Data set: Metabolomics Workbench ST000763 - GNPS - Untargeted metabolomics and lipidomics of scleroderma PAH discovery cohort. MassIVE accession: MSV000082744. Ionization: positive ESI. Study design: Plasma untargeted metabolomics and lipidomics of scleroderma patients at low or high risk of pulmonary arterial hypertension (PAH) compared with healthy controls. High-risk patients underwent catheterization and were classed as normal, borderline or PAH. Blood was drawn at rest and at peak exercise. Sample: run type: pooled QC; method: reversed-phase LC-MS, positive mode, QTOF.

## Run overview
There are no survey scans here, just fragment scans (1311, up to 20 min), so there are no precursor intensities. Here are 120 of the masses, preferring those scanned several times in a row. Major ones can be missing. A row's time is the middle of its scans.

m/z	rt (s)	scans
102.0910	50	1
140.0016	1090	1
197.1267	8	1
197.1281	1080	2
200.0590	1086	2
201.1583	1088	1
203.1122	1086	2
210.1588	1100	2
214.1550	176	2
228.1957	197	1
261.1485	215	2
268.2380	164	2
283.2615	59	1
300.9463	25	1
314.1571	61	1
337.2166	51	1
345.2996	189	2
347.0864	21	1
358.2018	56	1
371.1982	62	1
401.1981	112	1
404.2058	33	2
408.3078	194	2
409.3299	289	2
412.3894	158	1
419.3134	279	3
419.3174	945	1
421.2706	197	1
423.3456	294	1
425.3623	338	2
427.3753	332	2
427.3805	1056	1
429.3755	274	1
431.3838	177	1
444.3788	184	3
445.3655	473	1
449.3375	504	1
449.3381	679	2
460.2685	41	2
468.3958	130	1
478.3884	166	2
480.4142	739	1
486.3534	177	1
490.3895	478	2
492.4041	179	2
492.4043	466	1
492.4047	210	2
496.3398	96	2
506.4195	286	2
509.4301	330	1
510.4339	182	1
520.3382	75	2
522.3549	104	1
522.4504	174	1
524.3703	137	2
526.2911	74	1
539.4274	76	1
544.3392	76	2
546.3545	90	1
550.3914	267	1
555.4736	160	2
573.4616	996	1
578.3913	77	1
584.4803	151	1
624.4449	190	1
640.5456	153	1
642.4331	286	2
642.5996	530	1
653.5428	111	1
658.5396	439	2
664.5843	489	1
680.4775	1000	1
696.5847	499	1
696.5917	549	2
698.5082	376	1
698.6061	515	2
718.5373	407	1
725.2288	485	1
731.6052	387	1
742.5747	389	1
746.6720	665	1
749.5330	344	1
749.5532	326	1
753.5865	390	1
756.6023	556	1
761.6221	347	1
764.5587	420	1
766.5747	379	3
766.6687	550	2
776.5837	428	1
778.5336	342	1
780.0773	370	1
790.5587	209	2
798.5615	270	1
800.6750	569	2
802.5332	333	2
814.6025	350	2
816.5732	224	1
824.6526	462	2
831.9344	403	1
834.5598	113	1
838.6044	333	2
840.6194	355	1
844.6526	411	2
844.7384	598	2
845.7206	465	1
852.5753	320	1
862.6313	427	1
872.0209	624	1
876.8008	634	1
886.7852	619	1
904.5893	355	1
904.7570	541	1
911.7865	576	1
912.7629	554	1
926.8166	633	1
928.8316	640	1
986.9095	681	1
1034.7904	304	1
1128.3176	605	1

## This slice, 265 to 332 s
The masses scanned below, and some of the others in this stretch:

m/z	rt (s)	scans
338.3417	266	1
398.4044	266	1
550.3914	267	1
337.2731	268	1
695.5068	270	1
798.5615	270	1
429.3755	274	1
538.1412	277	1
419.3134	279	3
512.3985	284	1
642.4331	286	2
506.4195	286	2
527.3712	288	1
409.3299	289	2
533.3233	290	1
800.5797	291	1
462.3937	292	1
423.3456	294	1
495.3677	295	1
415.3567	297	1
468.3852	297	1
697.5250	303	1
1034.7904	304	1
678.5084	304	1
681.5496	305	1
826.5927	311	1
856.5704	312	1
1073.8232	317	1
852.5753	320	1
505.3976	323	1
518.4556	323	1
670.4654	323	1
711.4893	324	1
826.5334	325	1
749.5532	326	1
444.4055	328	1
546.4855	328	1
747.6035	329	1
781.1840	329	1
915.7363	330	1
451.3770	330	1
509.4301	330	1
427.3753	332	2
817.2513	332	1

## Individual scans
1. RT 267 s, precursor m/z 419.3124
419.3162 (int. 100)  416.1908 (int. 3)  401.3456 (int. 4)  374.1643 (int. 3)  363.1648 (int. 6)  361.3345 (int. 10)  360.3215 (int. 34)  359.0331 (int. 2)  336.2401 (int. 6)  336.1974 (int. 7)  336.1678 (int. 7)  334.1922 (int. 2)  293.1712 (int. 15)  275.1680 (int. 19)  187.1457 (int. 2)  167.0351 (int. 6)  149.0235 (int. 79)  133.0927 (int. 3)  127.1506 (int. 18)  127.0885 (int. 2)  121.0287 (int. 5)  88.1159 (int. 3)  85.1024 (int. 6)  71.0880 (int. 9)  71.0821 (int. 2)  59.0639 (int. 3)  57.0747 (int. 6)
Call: Ion formula C26H43O4+; adduct and structure open. This scan alone may not settle the call.

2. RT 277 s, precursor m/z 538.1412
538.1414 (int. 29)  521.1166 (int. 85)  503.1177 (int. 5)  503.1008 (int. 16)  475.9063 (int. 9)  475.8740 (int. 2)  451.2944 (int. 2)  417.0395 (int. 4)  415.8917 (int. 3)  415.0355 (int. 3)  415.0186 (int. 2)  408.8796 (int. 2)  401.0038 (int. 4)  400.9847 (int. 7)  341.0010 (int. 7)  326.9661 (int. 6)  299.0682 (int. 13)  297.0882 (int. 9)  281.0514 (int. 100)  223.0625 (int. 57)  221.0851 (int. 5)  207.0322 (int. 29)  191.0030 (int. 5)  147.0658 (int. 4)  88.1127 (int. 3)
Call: Likely siloxane background ion. (p = 0.95)

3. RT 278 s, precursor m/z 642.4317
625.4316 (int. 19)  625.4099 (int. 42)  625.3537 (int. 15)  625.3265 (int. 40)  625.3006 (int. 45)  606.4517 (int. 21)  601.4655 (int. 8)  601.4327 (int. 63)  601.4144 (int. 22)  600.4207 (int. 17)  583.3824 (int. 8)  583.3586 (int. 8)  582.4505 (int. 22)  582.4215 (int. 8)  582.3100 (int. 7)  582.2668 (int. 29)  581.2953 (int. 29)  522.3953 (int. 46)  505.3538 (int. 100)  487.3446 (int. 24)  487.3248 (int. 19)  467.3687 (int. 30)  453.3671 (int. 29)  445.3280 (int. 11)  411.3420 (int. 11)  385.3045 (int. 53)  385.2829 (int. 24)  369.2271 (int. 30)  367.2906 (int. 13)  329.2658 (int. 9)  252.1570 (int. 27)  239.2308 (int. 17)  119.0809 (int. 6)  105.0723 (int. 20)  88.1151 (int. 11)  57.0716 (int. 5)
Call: Losses from the precursor: NH3 to 625.4099, C2H2O to 600.4207. By mass alone: 119.0809 C4H11N2O2+.

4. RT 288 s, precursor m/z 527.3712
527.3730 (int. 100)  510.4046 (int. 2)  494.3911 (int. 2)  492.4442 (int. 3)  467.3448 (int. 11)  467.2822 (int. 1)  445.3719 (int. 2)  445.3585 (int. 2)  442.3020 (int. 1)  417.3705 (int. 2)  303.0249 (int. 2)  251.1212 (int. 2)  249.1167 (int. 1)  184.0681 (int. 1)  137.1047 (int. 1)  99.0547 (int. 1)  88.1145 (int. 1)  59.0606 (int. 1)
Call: Tentative composition C31H52NaO5+. This ion alone may not settle the call.

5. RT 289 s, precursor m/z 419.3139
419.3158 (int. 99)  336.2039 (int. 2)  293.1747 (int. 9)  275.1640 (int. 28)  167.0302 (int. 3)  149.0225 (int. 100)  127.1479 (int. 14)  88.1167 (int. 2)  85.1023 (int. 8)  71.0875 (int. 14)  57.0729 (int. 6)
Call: Tentative composition C26H43O4+. This ion alone may not settle the call.

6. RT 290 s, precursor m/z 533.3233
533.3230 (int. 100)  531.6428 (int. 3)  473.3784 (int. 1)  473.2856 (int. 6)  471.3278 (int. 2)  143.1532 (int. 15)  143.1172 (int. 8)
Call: Tentative composition C29H50KO6+. This ion alone may not settle the call.

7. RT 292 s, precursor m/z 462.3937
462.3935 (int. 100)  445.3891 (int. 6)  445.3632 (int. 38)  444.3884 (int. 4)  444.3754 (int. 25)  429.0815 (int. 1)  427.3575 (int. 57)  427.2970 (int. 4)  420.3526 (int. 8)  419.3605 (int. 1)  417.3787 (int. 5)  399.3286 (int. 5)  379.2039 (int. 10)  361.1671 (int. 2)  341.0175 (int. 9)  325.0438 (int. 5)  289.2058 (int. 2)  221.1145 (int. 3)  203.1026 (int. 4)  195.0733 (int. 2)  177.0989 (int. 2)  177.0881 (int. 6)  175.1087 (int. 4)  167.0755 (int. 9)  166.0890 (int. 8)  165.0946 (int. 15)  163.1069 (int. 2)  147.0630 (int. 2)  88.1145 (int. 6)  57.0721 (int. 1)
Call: Ion formula C29H52NO3+; adduct and structure open.

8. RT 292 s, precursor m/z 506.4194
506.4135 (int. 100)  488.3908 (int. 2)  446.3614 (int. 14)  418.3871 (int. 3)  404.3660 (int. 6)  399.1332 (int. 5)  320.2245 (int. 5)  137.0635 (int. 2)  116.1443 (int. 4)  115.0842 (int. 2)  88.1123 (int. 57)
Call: Formula candidates: C31H56NO4+ 0.68. Assuming C31H56NO4+: assigned product ions: 446.3614 C28H48NO3+, 320.2245 C19H30NO3+, 116.1443 C7H18N+, 88.1123 C5H14N+.

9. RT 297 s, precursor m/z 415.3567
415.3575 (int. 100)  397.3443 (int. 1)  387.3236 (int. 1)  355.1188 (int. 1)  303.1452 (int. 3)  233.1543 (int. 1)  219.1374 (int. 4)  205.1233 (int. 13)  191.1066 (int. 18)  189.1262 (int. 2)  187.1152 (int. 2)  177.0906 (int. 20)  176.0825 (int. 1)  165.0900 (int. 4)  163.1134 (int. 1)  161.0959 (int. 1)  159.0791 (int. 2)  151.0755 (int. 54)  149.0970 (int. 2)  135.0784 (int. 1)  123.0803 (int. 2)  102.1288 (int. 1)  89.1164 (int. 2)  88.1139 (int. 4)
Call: Ion formula C28H47O2+; adduct and structure open. (p = 0.99).
Annotated peaks:
m/z 123.0803 C8H11O+
m/z 151.0755 C9H11O2+
m/z 177.0906 C11H13O2+
m/z 191.1066 C12H15O2+
m/z 205.1233 C13H17O2+
m/z 219.1374 C14H19O2+
m/z 415.3575 precursor

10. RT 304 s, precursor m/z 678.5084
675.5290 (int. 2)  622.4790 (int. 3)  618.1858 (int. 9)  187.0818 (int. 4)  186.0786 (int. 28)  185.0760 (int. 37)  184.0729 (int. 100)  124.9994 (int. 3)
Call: [M+H]+ of PC 28:0, C36H72NO8P (rule-based lipid annotation).
Annotated peaks:
m/z 184.0729 C5H15NO4P+

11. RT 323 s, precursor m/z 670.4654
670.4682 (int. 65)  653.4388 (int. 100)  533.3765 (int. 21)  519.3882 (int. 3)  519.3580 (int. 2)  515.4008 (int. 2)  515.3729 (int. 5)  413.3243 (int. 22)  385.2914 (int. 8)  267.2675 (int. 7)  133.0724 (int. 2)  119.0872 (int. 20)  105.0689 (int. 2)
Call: Ion C40H64NO7+, likely [M+NH4]+ of C40H60O7; structure open. (p = 0.78).
Annotated peaks:
m/z 267.2675 C18H35O+
m/z 413.3243 C24H45O5+
m/z 515.3729 C32H51O5+
m/z 653.4388 C40H61O7+ (NH3 lost)
m/z 670.4682 precursor

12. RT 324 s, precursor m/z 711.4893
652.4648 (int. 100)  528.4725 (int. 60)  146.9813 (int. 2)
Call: Tentative composition C42H67N2O7+. This ion alone may not settle the call.

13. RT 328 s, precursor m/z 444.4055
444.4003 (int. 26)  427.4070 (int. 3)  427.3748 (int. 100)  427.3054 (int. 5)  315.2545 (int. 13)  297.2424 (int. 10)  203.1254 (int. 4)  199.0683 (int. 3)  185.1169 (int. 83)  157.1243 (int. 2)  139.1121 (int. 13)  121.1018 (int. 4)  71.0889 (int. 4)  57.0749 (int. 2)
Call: Tentative composition C26H54NO4+. This ion alone may not settle the call.

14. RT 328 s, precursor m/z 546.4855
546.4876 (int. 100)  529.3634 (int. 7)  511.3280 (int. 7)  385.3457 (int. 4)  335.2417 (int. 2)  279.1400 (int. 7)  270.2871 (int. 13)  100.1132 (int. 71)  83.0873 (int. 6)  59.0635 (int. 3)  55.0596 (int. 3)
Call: By mass alone: 100.1132 C6H14N+. Formula candidates: C35H64NO3+ 0.42.

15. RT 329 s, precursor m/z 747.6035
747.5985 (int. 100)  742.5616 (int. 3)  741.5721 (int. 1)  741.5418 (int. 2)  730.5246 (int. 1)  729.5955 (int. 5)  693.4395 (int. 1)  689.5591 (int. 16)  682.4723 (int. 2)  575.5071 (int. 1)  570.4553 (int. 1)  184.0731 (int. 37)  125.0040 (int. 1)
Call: Losses from the precursor: H2O to 729.5955. Formula candidates: C41H84N2O7P+ 0.13.

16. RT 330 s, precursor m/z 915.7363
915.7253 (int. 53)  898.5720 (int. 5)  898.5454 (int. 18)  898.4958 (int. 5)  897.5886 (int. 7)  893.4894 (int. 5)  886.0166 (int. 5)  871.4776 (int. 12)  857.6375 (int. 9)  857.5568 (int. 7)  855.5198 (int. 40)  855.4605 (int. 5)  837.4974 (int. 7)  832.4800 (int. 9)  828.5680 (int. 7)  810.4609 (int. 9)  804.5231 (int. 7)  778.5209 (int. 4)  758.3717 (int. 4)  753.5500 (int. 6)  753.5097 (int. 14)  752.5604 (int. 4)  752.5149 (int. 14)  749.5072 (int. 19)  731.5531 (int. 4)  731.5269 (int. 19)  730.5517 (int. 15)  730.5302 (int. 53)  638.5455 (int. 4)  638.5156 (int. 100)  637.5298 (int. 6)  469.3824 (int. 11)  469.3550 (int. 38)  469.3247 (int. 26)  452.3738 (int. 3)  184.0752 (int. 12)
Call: Tentative composition C58H100NaO6+. This scan alone may not settle the call.

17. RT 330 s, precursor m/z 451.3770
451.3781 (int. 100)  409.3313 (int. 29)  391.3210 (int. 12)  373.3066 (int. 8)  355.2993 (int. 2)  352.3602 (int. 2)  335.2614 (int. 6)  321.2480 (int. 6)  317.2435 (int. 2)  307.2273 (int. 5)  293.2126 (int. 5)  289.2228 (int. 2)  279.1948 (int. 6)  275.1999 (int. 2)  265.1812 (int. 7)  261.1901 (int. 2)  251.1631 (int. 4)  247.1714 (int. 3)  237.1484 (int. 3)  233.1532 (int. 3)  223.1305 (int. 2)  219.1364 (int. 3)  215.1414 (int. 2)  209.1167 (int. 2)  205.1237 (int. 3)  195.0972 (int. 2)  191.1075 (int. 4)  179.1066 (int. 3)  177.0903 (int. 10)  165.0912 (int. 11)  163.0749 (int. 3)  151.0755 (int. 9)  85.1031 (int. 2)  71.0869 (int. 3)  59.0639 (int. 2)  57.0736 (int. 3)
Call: Tentative composition C28H51O4+. This scan alone may not settle the call. (p = 0.75).
Annotated peaks:
m/z 151.0755 C9H11O2+
m/z 163.0749 C10H11O2+
m/z 165.0912 C10H13O2+
m/z 177.0903 C11H13O2+
m/z 179.1066 C11H15O2+
m/z 191.1075 C12H15O2+
m/z 205.1237 C13H17O2+
m/z 209.1167 C12H17O3+
m/z 233.1532 C15H21O2+
m/z 237.1484 C14H21O3+
m/z 247.1714 C16H23O2+
m/z 251.1631 C15H23O3+
m/z 265.1812 C16H25O3+
m/z 279.1948 C17H27O3+
m/z 293.2126 C18H29O3+
m/z 307.2273 C19H31O3+
m/z 355.2993 C25H39O+
m/z 391.3210 C25H43O3+ (C3H8O lost)
m/z 409.3313 C25H45O4+ (C3H6 lost)
m/z 451.3781 precursor

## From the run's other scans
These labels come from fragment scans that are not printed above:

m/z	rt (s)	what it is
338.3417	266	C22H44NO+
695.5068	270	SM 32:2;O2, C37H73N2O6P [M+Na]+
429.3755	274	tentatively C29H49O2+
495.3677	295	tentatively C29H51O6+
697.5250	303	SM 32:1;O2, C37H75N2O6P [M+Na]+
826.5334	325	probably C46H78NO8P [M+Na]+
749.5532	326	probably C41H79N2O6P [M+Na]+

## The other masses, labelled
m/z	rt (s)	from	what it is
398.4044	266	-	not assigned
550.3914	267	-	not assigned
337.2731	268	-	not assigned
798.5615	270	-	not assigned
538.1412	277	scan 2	probably a siloxane background ion
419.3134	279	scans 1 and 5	probably C26H43O4+
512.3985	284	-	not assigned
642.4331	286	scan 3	not assigned
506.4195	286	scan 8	not assigned
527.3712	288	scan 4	tentatively C31H52NaO5+
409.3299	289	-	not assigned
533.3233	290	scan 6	tentatively C29H50KO6+
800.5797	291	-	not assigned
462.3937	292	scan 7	probably C29H52NO3+
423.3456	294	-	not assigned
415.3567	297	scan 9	C28H47O2+
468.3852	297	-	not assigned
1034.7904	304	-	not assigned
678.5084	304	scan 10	PC 28:0, C36H72NO8P [M+H]+
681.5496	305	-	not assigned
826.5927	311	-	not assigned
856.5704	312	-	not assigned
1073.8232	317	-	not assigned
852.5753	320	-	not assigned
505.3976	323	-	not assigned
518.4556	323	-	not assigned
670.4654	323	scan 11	probably C40H60O7 [M+NH4]+
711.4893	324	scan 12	tentatively C42H67N2O7+
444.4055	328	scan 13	tentatively C26H54NO4+
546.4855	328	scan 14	not assigned
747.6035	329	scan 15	not assigned
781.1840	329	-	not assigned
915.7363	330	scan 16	tentatively C58H100NaO6+
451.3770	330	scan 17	tentatively C28H51O4+
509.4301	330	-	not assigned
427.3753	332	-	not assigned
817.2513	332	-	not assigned